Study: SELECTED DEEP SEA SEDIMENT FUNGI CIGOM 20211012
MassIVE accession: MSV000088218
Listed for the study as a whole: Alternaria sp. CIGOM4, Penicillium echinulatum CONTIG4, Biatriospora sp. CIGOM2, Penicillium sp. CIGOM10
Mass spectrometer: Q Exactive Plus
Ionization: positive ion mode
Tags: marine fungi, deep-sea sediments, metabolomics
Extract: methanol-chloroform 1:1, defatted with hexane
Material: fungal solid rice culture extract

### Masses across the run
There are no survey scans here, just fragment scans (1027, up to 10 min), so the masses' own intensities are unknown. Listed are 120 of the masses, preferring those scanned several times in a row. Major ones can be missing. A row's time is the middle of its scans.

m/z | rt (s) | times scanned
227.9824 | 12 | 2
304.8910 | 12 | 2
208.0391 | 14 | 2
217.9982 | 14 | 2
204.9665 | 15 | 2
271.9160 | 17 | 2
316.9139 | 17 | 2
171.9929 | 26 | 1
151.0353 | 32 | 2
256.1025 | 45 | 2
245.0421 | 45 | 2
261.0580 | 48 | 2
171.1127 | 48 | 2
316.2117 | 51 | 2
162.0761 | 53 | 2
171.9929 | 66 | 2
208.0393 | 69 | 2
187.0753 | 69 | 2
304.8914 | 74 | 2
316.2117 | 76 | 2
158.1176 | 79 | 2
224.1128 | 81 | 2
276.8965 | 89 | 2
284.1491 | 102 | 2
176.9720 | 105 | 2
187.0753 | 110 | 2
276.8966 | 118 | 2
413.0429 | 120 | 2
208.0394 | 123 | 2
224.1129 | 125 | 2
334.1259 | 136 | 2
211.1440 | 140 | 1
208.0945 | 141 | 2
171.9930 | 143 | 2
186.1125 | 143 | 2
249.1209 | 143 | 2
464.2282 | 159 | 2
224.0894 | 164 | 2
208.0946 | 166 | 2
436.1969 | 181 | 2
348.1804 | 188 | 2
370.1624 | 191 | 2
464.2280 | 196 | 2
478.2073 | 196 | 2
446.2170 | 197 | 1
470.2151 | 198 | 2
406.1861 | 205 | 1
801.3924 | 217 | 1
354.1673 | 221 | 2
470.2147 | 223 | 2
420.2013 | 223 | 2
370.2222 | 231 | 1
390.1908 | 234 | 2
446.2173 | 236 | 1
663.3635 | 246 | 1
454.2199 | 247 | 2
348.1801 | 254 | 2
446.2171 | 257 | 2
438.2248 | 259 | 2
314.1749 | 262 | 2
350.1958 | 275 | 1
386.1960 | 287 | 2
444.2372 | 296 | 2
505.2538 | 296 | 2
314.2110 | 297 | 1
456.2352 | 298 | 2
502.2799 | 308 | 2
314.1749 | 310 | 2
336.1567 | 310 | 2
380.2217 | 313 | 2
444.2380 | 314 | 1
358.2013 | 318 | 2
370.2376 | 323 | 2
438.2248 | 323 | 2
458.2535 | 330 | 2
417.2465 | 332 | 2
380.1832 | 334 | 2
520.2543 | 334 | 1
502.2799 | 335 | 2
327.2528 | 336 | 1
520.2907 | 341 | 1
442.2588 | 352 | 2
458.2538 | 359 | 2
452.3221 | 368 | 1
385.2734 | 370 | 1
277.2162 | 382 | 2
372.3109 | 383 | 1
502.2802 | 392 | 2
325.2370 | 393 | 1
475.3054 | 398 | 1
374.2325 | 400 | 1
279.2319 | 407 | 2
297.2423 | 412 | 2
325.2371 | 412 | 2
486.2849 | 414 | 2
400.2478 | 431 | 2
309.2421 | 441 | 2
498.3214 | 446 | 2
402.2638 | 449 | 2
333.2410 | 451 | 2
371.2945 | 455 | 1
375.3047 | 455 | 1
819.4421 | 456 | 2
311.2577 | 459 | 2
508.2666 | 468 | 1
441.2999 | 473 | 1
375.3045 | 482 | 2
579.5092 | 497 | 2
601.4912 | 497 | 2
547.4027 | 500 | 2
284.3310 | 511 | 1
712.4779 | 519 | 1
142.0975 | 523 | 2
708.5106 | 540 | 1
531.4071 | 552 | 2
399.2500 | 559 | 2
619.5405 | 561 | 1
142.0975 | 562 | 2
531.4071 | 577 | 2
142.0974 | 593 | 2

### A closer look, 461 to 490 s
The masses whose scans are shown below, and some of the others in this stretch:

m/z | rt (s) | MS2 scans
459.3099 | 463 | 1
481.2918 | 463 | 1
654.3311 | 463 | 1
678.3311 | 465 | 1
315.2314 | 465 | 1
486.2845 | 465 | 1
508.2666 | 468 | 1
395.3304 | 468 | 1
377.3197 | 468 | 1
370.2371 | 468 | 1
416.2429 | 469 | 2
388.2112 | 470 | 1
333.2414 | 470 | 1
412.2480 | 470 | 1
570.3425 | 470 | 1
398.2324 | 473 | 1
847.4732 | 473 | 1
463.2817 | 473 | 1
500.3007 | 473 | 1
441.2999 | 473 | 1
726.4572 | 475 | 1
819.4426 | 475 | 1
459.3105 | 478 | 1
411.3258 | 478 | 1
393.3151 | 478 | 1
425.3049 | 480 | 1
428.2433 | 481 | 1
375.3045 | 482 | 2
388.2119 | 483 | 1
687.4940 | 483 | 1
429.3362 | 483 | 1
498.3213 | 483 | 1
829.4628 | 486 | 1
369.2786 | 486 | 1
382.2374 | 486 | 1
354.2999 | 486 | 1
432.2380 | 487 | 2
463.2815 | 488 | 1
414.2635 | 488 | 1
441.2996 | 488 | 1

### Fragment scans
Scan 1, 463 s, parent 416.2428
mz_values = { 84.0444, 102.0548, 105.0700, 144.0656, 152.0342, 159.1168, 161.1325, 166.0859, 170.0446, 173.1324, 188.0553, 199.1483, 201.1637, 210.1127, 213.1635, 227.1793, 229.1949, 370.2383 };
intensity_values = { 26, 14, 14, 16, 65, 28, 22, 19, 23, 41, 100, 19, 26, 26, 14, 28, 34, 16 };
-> Likely formula C24H33NO5 ([M+H]+, ion C24H34NO5+).
Annotated peaks: 84.0444: C4H6NO+; 102.0548: C4H8NO2+; 105.0700: C8H9+; 144.0656: C6H10NO3+; 152.0342: C7H6NO3+; 166.0859: C9H12NO2+; 170.0446: C7H8NO4+; 188.0553: C7H10NO5+; 199.1483: C15H19+; 201.1637: C15H21+; 210.1127: C11H16NO3+; 213.1635: C16H21+; 227.1793: C17H23+ loss of C7H11NO5; 229.1949: C17H25+ loss of C7H9NO5; 370.2383: C23H32NO3+ loss of CH2O2

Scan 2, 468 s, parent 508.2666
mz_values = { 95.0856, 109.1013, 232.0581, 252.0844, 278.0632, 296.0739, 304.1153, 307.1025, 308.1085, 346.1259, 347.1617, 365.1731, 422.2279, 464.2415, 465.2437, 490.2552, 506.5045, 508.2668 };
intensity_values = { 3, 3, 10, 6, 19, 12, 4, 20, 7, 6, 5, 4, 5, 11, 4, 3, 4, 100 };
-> Likely formula C28H39NO6 ([M+Na]+, ion C28H39NNaO6+). Another ion of the same compound would help confirm this.
Annotated peaks: 95.0856: C7H11+; 109.1013: C8H13+; 232.0581: C10H11NNaO4+; 252.0844: C10H15NNaO5+; 278.0632: C11H13NNaO6+; 304.1153: C14H19NNaO5+; 307.1025: C13H18NNaO6+•; 346.1259: C16H21NNaO6+ loss of C12H18; 347.1617: C21H24NaO3+ loss of C7H15NO3; 365.1731: C21H26NaO4+ loss of C7H13NO2; 464.2415: C26H35NNaO5+ loss of C2H4O; 490.2552: C28H37NNaO5+ loss of H2O; 508.2668: precursor

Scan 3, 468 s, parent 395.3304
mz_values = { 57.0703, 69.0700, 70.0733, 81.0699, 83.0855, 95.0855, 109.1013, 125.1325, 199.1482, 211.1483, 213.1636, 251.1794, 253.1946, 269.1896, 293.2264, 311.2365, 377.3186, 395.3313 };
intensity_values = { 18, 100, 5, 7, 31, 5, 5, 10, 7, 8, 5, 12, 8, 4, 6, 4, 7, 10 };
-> The ion is C28H43O+.
Annotated peaks: 57.0703: C4H9+; 69.0700: C5H9+; 81.0699: C6H9+; 83.0855: C6H11+; 95.0855: C7H11+; 109.1013: C8H13+; 125.1325: C9H17+; 199.1482: C15H19+ loss of C13H24O; 211.1483: C16H19+ loss of C12H24O; 213.1636: C16H21+ loss of C12H22O; 251.1794: C19H23+ loss of C9H20O; 253.1946: C19H25+ loss of C9H18O; 269.1896: C19H25O+ loss of C9H18; 293.2264: C22H29+ loss of C6H14O; 311.2365: C22H31O+ loss of C6H12; 395.3313: precursor

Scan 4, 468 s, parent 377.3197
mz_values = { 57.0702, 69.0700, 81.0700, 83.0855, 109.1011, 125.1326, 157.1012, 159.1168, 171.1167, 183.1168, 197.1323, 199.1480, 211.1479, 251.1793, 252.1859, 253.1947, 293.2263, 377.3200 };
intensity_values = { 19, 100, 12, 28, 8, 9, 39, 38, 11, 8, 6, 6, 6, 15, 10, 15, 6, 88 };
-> The ion is C28H41+.
Annotated peaks: 57.0702: C4H9+; 69.0700: C5H9+; 81.0700: C6H9+; 83.0855: C6H11+; 109.1011: C8H13+; 125.1326: C9H17+; 157.1012: C12H13+; 171.1167: C13H15+; 183.1168: C14H15+ loss of C14H26; 197.1323: C15H17+ loss of C13H24; 199.1480: C15H19+ loss of C13H22; 211.1479: C16H19+ loss of C12H22; 251.1793: C19H23+ loss of C9H18; 253.1947: C19H25+ loss of C9H16; 293.2263: C22H29+ loss of C6H12; 377.3200: precursor

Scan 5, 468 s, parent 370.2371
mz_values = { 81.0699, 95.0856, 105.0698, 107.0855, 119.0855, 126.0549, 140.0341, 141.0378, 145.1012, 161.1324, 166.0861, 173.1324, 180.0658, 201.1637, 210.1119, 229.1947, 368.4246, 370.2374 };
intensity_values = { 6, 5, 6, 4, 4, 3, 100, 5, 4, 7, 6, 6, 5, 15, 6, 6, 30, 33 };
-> Likely formula C23H31NO3 ([M+H]+, ion C23H32NO3+).
Annotated peaks: 81.0699: C6H9+; 95.0856: C7H11+; 105.0698: C8H9+; 140.0341: C6H6NO3+; 145.1012: C11H13+; 166.0861: C9H12NO2+; 180.0658: C9H10NO3+ loss of C14H22; 201.1637: C15H21+ loss of C8H11NO3; 210.1119: C11H16NO3+ loss of C12H16; 229.1947: C17H25+ loss of C6H7NO3; 370.2374: precursor

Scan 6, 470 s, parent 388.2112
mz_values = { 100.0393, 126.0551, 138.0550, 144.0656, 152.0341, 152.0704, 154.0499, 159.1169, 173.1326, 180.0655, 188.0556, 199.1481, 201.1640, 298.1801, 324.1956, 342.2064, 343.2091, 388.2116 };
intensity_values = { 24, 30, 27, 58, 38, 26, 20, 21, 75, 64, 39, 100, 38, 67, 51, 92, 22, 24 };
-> The ion is C22H30NO5+.
Annotated peaks: 100.0393: C4H6NO2+; 126.0551: C6H8NO2+; 138.0550: C7H8NO2+; 144.0656: C6H10NO3+; 152.0341: C7H6NO3+; 152.0704: C8H10NO2+; 154.0499: C7H8NO3+; 180.0655: C9H10NO3+; 188.0556: C7H10NO5+; 199.1481: C15H19+ loss of C7H11NO5; 201.1640: C15H21+ loss of C7H9NO5; 298.1801: C19H24NO2+ loss of C3H6O3; 324.1956: C21H26NO2+ loss of CH2O2 + H2O; 342.2064: C21H28NO3+ loss of CH2O2; 388.2116: precursor

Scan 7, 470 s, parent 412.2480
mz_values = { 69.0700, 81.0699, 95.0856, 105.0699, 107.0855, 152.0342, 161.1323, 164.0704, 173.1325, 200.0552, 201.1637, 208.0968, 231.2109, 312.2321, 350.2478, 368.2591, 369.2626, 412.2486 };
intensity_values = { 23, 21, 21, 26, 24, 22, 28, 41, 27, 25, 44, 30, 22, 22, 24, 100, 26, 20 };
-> Likely formula C25H33NO4 ([M+H]+, ion C25H34NO4+).
Annotated peaks: 69.0700: C5H9+; 81.0699: C6H9+; 95.0856: C7H11+; 105.0699: C8H9+; 107.0855: C8H11+; 152.0342: C7H6NO3+; 164.0704: C9H10NO2+; 201.1637: C15H21+; 208.0968: C11H14NO3+; 231.2109: C17H27+ loss of C8H7NO4; 312.2321: C21H30NO+ loss of C4H4O3; 350.2478: C24H32NO+ loss of CH2O3; 368.2591: C24H34NO2+ loss of CO2; 412.2486: precursor

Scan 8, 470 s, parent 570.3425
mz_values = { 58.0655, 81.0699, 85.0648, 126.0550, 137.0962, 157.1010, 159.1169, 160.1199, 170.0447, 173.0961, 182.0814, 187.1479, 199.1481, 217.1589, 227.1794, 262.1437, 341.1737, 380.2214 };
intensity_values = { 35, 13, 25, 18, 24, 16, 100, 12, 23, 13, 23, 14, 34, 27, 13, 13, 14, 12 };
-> Formula candidates: C33H48NO7+, score 0.81. Under C33H48NO7+: assigned ions: 380.2214 C24H30NO3+, 341.1737 C21H25O4+, 262.1437 C15H20NO3+, 227.1794 C17H23+, 217.1589 C15H21O+, 199.1481 C15H19+, 187.1479 C14H19+, 182.0814 C9H12NO3+, 173.0961 C12H13O+, 170.0447 C7H8NO4+, 157.1010 C12H13+, 137.0962 C9H13O+, 126.0550 C6H8NO2+, 85.0648 C5H9O+, 81.0699 C6H9+, 58.0655 C3H8N+. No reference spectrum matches.

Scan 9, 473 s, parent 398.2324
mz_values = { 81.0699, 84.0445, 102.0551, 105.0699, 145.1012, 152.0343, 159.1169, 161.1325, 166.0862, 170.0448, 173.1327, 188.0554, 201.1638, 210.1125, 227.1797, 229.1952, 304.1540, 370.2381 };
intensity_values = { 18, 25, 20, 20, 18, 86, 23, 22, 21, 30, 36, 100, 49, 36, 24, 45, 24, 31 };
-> Likely formula C24H31NO4 ([M+H]+, ion C24H32NO4+).
Candidates for C24H31NO4 [M+H]+, with the chance of each: Altercrasin E, CC=CC1C=C2C=CC3CC(C)CCC3C2(C)C(=O)C12C(=O)NC(C(C)O)C2=O: 15%; CC=CC=CC1C=CC2CC(C)C=CC2C1(C)C(O)=C1C(=O)NC(C(C)O)C1=O (in silico): 10%; other: 75%
Annotated peaks: 81.0699: C6H9+; 84.0445: C4H6NO+; 102.0551: C4H8NO2+; 105.0699: C8H9+; 145.1012: C11H13+; 152.0343: C7H6NO3+; 166.0862: C9H12NO2+; 170.0448: C7H8NO4+; 201.1638: C15H21+ loss of C9H11NO4; 210.1125: C11H16NO3+ loss of C13H16O; 227.1797: C17H23+ loss of C7H9NO4; 229.1952: C17H25+ loss of C7H7NO4; 304.1540: C17H22NO4+ loss of C7H10; 370.2381: C23H32NO3+ loss of CO

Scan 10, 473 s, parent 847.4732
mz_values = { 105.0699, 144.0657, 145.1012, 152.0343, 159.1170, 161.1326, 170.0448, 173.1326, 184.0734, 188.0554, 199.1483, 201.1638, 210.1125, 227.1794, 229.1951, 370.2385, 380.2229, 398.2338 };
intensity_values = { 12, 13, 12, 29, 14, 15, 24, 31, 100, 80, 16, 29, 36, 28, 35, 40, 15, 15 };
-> By mass alone: 170.0448 C7H8NO4+, 145.1012 C11H13+, 144.0657 C6H10NO3+, 105.0699 C8H9+. No confident formula. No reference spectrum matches.

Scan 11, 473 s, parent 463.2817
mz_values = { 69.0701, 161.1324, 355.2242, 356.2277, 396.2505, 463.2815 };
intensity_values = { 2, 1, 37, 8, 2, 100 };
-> Likely formula C28H40O4 ([M+Na]+, ion C28H40NaO4+).
Candidates for C28H40O4 [M+Na]+, with the chance of each: Jiangxienone, CC(C)C(C)C=CC(C)C1CCC2C(=CC(=O)OC3(C)CCC=CC3=O)C(=O)CCC21C: 48%; other: 52%
Annotated peaks: 69.0701: C5H9+; 355.2242: C21H32NaO3+ loss of C7H8O; 463.2815: precursor

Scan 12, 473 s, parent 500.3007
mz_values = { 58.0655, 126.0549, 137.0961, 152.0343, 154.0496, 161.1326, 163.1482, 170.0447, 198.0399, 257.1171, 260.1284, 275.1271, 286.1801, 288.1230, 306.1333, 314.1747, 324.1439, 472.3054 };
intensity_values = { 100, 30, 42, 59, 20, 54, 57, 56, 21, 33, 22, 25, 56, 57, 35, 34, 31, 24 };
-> Ion formula probably C29H42NO6+.
Annotated peaks: 58.0655: C3H8N+; 126.0549: C6H8NO2+; 137.0961: C9H13O+; 152.0343: C7H6NO3+; 154.0496: C7H8NO3+; 163.1482: C12H19+; 170.0447: C7H8NO4+; 198.0399: C8H8NO5+; 257.1171: C16H17O3+; 260.1284: C15H18NO3+; 275.1271: C16H19O4+; 286.1801: C18H24NO2+; 288.1230: C16H18NO4+; 306.1333: C16H20NO5+ loss of C13H22O; 314.1747: C19H24NO3+ loss of C10H18O3; 324.1439: C16H22NO6+ loss of C13H20; 472.3054: C28H42NO5+ loss of CO

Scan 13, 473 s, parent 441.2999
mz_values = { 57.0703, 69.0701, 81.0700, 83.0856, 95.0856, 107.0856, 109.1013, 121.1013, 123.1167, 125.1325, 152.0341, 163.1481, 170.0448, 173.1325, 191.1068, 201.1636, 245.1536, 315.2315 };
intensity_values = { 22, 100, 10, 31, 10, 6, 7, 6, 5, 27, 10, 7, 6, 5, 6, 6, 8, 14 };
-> Comes out with scan 11, and the two masses fit one molecule, C28H40O4, as [M+Na]+ there and [M+H]+ here. That would make the ion C28H41O4+.
Annotated peaks: 57.0703: C4H9+; 69.0701: C5H9+; 81.0700: C6H9+; 83.0856: C6H11+; 95.0856: C7H11+; 107.0856: C8H11+; 109.1013: C8H13+; 121.1013: C9H13+; 123.1167: C9H15+; 125.1325: C9H17+; 163.1481: C12H19+; 191.1068: C12H15O2+; 201.1636: C15H21+; 245.1536: C16H21O2+ loss of C12H20O2; 315.2315: C21H31O2+ loss of C7H10O2

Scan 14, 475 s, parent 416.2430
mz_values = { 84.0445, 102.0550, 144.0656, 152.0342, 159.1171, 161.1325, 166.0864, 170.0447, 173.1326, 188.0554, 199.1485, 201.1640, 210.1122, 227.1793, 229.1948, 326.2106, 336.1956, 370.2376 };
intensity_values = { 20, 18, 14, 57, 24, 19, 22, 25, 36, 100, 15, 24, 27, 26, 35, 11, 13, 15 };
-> Likely formula C24H33NO5 ([M+H]+, ion C24H34NO5+).
Annotated peaks: 84.0445: C4H6NO+; 102.0550: C4H8NO2+; 144.0656: C6H10NO3+; 152.0342: C7H6NO3+; 166.0864: C9H12NO2+; 170.0447: C7H8NO4+; 188.0554: C7H10NO5+; 199.1485: C15H19+; 201.1640: C15H21+; 210.1122: C11H16NO3+; 227.1793: C17H23+ loss of C7H11NO5; 229.1948: C17H25+ loss of C7H9NO5; 326.2106: C21H28NO2+ loss of C3H6O3; 336.1956: C22H26NO2+; 370.2376: C23H32NO3+ loss of CH2O2

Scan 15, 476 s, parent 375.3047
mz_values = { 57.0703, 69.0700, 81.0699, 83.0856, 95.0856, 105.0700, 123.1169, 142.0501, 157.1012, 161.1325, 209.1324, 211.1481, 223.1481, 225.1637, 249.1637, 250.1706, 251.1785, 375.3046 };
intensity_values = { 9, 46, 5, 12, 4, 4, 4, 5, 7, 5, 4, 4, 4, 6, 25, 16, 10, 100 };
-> The ion is C28H39+.
Annotated peaks: 57.0703: C4H9+; 69.0700: C5H9+; 81.0699: C6H9+; 83.0856: C6H11+; 95.0856: C7H11+; 105.0700: C8H9+; 123.1169: C9H15+; 157.1012: C12H13+; 209.1324: C16H17+ loss of C12H22; 211.1481: C16H19+ loss of C12H20; 223.1481: C17H19+ loss of C11H20; 225.1637: C17H21+ loss of C11H18; 249.1637: C19H21+ loss of C9H18; 375.3046: precursor

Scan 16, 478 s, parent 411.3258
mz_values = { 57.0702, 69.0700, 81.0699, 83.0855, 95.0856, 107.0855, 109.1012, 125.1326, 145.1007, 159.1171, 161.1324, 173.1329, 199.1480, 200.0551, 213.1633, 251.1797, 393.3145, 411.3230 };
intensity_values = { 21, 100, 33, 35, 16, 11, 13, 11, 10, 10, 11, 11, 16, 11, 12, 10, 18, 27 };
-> The ion is C28H43O2+. Class: Steroids and steroid derivatives.
Annotated peaks: 57.0702: C4H9+; 69.0700: C5H9+; 81.0699: C6H9+; 83.0855: C6H11+; 95.0856: C7H11+; 107.0855: C8H11+; 109.1012: C8H13+; 125.1326: C9H17+; 145.1007: C11H13+; 199.1480: C15H19+; 213.1633: C16H21+ loss of C12H22O2; 251.1797: C19H23+ loss of C9H20O2; 393.3145: C28H41O+ loss of H2O; 411.3230: precursor

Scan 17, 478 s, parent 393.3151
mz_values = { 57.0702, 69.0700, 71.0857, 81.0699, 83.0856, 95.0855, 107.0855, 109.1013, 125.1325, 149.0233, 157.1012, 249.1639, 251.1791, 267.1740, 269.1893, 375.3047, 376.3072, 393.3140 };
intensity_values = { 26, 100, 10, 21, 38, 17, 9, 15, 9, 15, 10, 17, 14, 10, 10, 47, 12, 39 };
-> The ion is C28H41O+.
Annotated peaks: 57.0702: C4H9+; 69.0700: C5H9+; 71.0857: C5H11+; 81.0699: C6H9+; 83.0856: C6H11+; 95.0855: C7H11+; 107.0855: C8H11+; 109.1013: C8H13+; 125.1325: C9H17+; 157.1012: C12H13+; 249.1639: C19H21+ loss of C9H20O; 251.1791: C19H23+ loss of C9H18O; 267.1740: C19H23O+ loss of C9H18; 269.1893: C19H25O+ loss of C9H16; 375.3047: C28H39+ loss of H2O; 393.3140: precursor

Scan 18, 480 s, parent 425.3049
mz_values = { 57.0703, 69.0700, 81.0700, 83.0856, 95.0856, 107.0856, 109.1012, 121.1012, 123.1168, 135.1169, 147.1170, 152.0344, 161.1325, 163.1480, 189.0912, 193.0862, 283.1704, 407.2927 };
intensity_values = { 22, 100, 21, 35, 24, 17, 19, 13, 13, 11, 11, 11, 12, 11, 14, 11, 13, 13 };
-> Level 3: related to the [M+H]+ ion of Ergosterol peroxide, CC(C)C(C)C=CC(C)C1CCC2C1(C)CCC1C23C=CC2(CC(O)CCC12C)OO3, with -H4 (-4.0313 Da). 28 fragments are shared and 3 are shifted. Ion C28H41O3+, neutral C28H40O3. The formula is firmer than the structure.
Annotated peaks: 57.0703: C4H9+; 69.0700: C5H9+; 81.0700: C6H9+; 83.0856: C6H11+; 95.0856: C7H11+; 107.0856: C8H11+; 109.1012: C8H13+; 121.1012: C9H13+; 123.1168: C9H15+; 135.1169: C10H15+; 147.1170: C11H15+; 163.1480: C12H19+

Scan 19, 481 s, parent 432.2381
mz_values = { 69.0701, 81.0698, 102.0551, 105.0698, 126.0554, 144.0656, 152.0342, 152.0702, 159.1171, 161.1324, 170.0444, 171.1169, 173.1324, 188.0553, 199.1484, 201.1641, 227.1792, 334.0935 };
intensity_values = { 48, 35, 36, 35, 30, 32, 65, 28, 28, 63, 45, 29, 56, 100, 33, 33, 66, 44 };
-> Likely formula C24H33NO6 ([M+H]+, ion C24H34NO6+).
Annotated peaks: 69.0701: C5H9+; 81.0698: C6H9+; 102.0551: C4H8NO2+; 105.0698: C8H9+; 126.0554: C6H8NO2+; 144.0656: C6H10NO3+; 152.0342: C7H6NO3+; 152.0702: C8H10NO2+; 170.0444: C7H8NO4+; 171.1169: C13H15+; 188.0553: C7H10NO5+; 199.1484: C15H19+; 201.1641: C15H21+; 227.1792: C17H23+

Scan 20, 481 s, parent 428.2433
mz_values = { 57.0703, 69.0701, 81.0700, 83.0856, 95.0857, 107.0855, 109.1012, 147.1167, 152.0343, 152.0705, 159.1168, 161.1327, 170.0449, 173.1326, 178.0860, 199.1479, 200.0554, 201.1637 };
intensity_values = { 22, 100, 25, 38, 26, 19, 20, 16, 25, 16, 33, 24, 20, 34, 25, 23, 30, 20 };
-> Likely formula C25H33NO5 ([M+H]+, ion C25H34NO5+).
Candidates for C25H33NO5 [M+H]+, with the chance of each: Pyrenosetin C, CC(=O)C=CC1C2C(C)=CC3CC(C)CCC3C2(C)C(=O)C12C(=O)C(CO)N(C)C2=O: 6%; Neopestalotin B, CC=CC1C(C)=CC2CC(COC(C)=O)CCC2C1(C)C(=O)C1=C(O)C(=CC)NC1=O: 4%; CC=CC=CC1C=CC2CC(C)CCC2C1(C)C(O)=C1C(=O)NC(CCC(=O)O)C1=O (in silico): 3%; other: 87%
Annotated peaks: 57.0703: C4H9+; 69.0701: C5H9+; 81.0700: C6H9+; 83.0856: C6H11+; 95.0857: C7H11+; 107.0855: C8H11+; 109.1012: C8H13+; 147.1167: C11H15+; 152.0343: C7H6NO3+; 152.0705: C8H10NO2+; 170.0449: C7H8NO4+; 178.0860: C10H12NO2+; 199.1479: C15H19+; 200.0554: C8H10NO5+; 201.1637: C15H21+

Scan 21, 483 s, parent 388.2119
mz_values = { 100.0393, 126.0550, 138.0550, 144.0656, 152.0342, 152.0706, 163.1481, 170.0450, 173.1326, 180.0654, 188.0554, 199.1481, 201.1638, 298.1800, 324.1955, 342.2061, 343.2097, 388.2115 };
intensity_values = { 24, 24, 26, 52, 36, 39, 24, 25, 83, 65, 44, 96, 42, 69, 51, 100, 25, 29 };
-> The ion is C22H30NO5+.
Annotated peaks: 100.0393: C4H6NO2+; 126.0550: C6H8NO2+; 138.0550: C7H8NO2+; 144.0656: C6H10NO3+; 152.0342: C7H6NO3+; 152.0706: C8H10NO2+; 163.1481: C12H19+; 170.0450: C7H8NO4+; 180.0654: C9H10NO3+; 188.0554: C7H10NO5+; 199.1481: C15H19+ loss of C7H11NO5; 201.1638: C15H21+ loss of C7H9NO5; 298.1800: C19H24NO2+ loss of C3H6O3; 324.1955: C21H26NO2+ loss of CH2O2 + H2O; 342.2061: C21H28NO3+ loss of CH2O2; 388.2115: precursor

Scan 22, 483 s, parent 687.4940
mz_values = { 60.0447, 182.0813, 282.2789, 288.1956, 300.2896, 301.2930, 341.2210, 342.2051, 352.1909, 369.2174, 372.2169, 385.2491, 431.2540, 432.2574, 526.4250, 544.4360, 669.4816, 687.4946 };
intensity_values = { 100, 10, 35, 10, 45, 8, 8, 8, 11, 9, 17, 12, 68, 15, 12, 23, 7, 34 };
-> By mass alone: 60.0447 C2H6NO+. No confident formula. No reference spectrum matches.

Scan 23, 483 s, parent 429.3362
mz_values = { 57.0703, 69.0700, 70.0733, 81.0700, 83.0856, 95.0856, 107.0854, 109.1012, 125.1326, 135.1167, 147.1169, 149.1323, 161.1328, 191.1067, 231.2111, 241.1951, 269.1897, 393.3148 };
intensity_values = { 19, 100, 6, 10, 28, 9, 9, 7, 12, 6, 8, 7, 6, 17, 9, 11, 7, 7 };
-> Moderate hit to Ergosterol peroxide, CC(C)C(C)C=CC(C)C1CCC2C1(C)CCC1C23C=CC2(CC(O)CCC12C)OO3; C28H44O3 as [M+H]+. The formula is firmer than the structure.
Annotated peaks: 57.0703: C4H9+; 69.0700: C5H9+; 81.0700: C6H9+; 83.0856: C6H11+; 95.0856: C7H11+; 107.0854: C8H11+; 109.1012: C8H13+; 135.1167: C10H15+; 147.1169: C11H15+; 149.1323: C11H17+; 191.1067: C12H15O2+; 269.1897: C19H25O+ loss of C9H20O2; 393.3148: C28H41O+ loss of 2 H2O

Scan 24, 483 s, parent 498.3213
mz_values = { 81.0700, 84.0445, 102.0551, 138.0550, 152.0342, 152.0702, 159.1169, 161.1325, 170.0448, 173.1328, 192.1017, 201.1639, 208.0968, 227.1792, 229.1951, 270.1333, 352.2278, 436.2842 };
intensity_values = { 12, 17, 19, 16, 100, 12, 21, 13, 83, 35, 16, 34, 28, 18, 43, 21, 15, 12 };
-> The ion is C30H44NO5+.
Annotated peaks: 81.0700: C6H9+; 84.0445: C4H6NO+; 102.0551: C4H8NO2+; 138.0550: C7H8NO2+; 152.0342: C7H6NO3+; 152.0702: C8H10NO2+; 170.0448: C7H8NO4+; 192.1017: C11H14NO2+; 201.1639: C15H21+; 208.0968: C11H14NO3+; 227.1792: C17H23+; 229.1951: C17H25+; 270.1333: C13H20NO5+; 352.2278: C23H30NO2+ loss of C7H14O3; 436.2842: C28H38NO3+ loss of C2H6O2

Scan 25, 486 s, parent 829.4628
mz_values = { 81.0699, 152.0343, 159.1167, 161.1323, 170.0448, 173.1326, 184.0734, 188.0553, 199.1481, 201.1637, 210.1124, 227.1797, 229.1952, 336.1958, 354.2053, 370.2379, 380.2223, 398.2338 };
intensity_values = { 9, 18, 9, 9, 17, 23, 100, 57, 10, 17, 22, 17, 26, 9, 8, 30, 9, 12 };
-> By mass alone: 170.0448 C7H8NO4+, 81.0699 C6H9+. No confident formula. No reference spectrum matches.

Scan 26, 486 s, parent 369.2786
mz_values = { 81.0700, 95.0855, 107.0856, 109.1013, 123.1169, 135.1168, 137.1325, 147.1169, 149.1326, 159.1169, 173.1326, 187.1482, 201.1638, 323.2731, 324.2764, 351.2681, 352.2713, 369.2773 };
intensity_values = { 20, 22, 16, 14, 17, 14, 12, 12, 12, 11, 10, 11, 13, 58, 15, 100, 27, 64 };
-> Ion formula probably C25H37O2+.
Annotated peaks: 81.0700: C6H9+; 95.0855: C7H11+; 107.0856: C8H11+; 109.1013: C8H13+; 123.1169: C9H15+; 135.1168: C10H15+; 137.1325: C10H17+; 147.1169: C11H15+; 149.1326: C11H17+; 187.1482: C14H19+ loss of C11H18O2; 201.1638: C15H21+ loss of C10H16O2; 323.2731: C24H35+ loss of CH2O2; 351.2681: C25H35O+ loss of H2O; 369.2773: precursor

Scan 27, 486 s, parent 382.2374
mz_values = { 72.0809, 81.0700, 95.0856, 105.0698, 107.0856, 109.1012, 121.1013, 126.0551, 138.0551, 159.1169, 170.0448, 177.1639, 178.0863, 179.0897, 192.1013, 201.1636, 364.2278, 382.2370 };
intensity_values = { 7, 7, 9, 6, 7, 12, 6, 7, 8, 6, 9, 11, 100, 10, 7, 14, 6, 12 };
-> The ion is C24H32NO3+.
Candidates, with the chance of each: CC=CC=CC1C=CC2CC(C)CCC2C1(C)C(=O)c1c(O)[nH]c(C(C)O)c1O as [M+H-H2O]+: 6%; CC=CC=CC1C=CC2CC(C)CCC2C1(C)C(=O)C1=C(O)C(=CC)NC1=O as [M+H]+ (in silico): 4%; other: 90%
Annotated peaks: 72.0809: C4H10N+; 81.0700: C6H9+; 95.0856: C7H11+; 105.0698: C8H9+; 107.0856: C8H11+; 109.1012: C8H13+; 121.1013: C9H13+; 126.0551: C6H8NO2+; 138.0551: C7H8NO2+; 177.1639: C13H21+; 178.0863: C10H12NO2+; 192.1013: C11H14NO2+ loss of C13H18O; 201.1636: C15H21+ loss of C9H11NO3; 364.2278: C24H30NO2+ loss of H2O; 382.2370: precursor

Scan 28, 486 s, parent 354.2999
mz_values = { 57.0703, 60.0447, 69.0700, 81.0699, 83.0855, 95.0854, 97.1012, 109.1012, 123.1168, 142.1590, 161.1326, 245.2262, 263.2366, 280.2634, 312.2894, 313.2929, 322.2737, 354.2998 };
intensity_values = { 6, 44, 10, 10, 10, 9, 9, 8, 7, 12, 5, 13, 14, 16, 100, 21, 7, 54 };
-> The ion is C21H40NO3+.
Annotated peaks: 57.0703: C4H9+; 60.0447: C2H6NO+; 69.0700: C5H9+; 81.0699: C6H9+; 83.0855: C6H11+; 95.0854: C7H11+; 97.1012: C7H13+; 109.1012: C8H13+; 123.1168: C9H15+; 142.1590: C9H20N+; 245.2262: C18H29+; 263.2366: C18H31O+ loss of C3H9NO2; 280.2634: C18H34NO+ loss of C3H6O2; 312.2894: C19H38NO2+ loss of C2H2O; 322.2737: C20H36NO2+ loss of CH4O; 354.2998: precursor

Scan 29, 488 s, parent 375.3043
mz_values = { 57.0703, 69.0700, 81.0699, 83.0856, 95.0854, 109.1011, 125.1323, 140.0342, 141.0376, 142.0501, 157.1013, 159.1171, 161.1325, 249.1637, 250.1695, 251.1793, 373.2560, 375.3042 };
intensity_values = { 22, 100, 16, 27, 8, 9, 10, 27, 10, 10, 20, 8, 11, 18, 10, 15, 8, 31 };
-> The ion is C28H39+.
Annotated peaks: 57.0703: C4H9+; 69.0700: C5H9+; 81.0699: C6H9+; 83.0856: C6H11+; 95.0854: C7H11+; 109.1011: C8H13+; 125.1323: C9H17+; 157.1013: C12H13+; 249.1637: C19H21+ loss of C9H18; 251.1793: C19H23+ loss of C9H16; 375.3042: precursor

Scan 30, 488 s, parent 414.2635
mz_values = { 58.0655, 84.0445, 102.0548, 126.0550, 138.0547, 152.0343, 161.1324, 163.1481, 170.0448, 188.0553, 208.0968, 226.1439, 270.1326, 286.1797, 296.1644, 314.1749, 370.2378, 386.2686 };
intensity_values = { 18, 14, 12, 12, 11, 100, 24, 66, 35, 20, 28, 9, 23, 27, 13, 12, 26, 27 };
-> Likely formula C25H35NO4 ([M+H]+, ion C25H36NO4+).
Candidates, with the chance of each: Phomasetin, CC=CC=CC1C(C)=CC2CC(C)CCC2C1(C)C(O)=C1C(=O)C(CO)N(C)C1=O as [M+H]+: 20%; Coniosetin, CC=CC=CC1C(C)=CC2CC(C)CCC2C1(C)C(O)=C1C(=O)C(C(C)O)N=C1O as [M+H]+: 18%; Melengestrol acetate, C=C1CC2C3C=C(C)C4=CC(=O)CCC4(C)C3CCC2(C)C1(OC(C)=O)C(C)=O as [M+NH4]+: 6%; CC=CC=CC1C(C)=CC2CC(C)CCC2C1(C)C(=O)C1=C(O)C(CO)N(C)C1=O as [M+H]+: 4%; other: 52%
Annotated peaks: 58.0655: C3H8N+; 84.0445: C4H6NO+; 102.0548: C4H8NO2+; 126.0550: C6H8NO2+; 138.0547: C7H8NO2+; 152.0343: C7H6NO3+; 163.1481: C12H19+; 170.0448: C7H8NO4+; 208.0968: C11H14NO3+; 226.1439: C12H20NO3+ loss of C13H16O; 286.1797: C18H24NO2+ loss of C7H12O2; 296.1644: C19H22NO2+ loss of C6H14O2; 314.1749: C19H24NO3+ loss of C6H12O; 370.2378: C23H32NO3+ loss of C2H4O; 386.2686: C24H36NO3+ loss of CO

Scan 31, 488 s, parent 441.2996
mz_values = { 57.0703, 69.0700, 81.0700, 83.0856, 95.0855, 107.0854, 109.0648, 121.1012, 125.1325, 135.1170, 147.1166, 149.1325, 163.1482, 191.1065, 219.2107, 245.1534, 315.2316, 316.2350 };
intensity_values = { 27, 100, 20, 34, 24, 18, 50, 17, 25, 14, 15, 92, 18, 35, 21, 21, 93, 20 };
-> Ion formula probably C28H41O4+.
Annotated peaks: 57.0703: C4H9+; 69.0700: C5H9+; 81.0700: C6H9+; 83.0856: C6H11+; 95.0855: C7H11+; 107.0854: C8H11+; 109.0648: C7H9O+; 121.1012: C9H13+; 125.1325: C9H17+; 135.1170: C10H15+; 147.1166: C11H15+; 149.1325: C11H17+; 163.1482: C12H19+; 191.1065: C12H15O2+; 219.2107: C16H27+; 245.1534: C16H21O2+ loss of C12H20O2; 315.2316: C21H31O2+ loss of C7H10O2

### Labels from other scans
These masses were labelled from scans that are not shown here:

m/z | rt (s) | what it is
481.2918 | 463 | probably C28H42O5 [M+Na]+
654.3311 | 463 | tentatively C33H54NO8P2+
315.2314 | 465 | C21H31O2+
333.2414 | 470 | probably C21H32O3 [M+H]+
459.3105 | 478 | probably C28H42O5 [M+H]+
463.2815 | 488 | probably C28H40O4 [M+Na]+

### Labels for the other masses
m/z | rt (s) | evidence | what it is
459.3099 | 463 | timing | probably [M+H]+ of the molecule that gives 481.2918 (C28H42O5)
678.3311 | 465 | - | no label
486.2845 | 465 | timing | probably [M+H]+ of the molecule that gives 508.2666 (C28H39NO6)
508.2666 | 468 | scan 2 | probably C28H39NO6 [M+Na]+
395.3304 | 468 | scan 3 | C28H43O+
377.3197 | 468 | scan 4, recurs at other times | C28H41+ (perhaps background, or a peak's tail)
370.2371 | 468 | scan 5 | probably C23H31NO3 [M+H]+
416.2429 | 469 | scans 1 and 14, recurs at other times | probably C24H33NO5 [M+H]+ (perhaps background, or a peak's tail)
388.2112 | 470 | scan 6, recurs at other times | C22H30NO5+ (perhaps background, or a peak's tail)
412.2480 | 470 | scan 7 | probably C25H33NO4 [M+H]+
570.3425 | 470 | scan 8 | no label
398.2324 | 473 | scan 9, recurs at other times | probably C24H31NO4 [M+H]+ (perhaps background, or a peak's tail)
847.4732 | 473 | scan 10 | no label
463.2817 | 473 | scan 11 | probably C28H40O4 [M+Na]+
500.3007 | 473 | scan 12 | tentatively C29H42NO6+
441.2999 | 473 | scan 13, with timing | probably [M+H]+ of the molecule that gives 463.2817 (C28H40O4)
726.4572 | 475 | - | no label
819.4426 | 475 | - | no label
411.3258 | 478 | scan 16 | C28H43O2+
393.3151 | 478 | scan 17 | C28H41O+
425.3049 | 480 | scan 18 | probably C28H40O3 [M+H]+
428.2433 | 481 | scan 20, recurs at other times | probably C25H33NO5 [M+H]+ (perhaps background, or a peak's tail)
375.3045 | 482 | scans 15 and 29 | C28H39+
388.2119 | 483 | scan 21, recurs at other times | C22H30NO5+ (perhaps background, or a peak's tail)
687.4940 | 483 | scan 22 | no label
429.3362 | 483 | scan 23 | tentatively Ergosterol peroxide or an isomer, C28H44O3 [M+H]+
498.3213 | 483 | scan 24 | C30H44NO5+
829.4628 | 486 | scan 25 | no label
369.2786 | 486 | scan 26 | tentatively C25H37O2+
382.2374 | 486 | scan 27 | C24H32NO3+
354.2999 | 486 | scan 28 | C21H40NO3+
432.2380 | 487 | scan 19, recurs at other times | probably C24H33NO6 [M+H]+ (perhaps background, or a peak's tail)
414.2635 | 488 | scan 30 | probably C25H35NO4 [M+H]+
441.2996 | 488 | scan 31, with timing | probably [M+H]+ of the molecule that gives 463.2815 (C28H40O4)

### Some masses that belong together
- At 463 s, 2 masses probably come from one molecule, C28H42O5: 481.2918 [M+Na]+ and 459.3099 [M+H]+.
- At 468 s, 2 masses probably come from one molecule, C28H39NO6: 508.2666 [M+Na]+ and 486.2845 [M+H]+.
- At 473 s, 2 masses probably come from one molecule, C28H40O4: 463.2817 [M+Na]+ and 441.2999 [M+H]+.
- At 488 s, 2 masses probably come from one molecule, C28H40O4: 463.2815 [M+Na]+ and 441.2996 [M+H]+.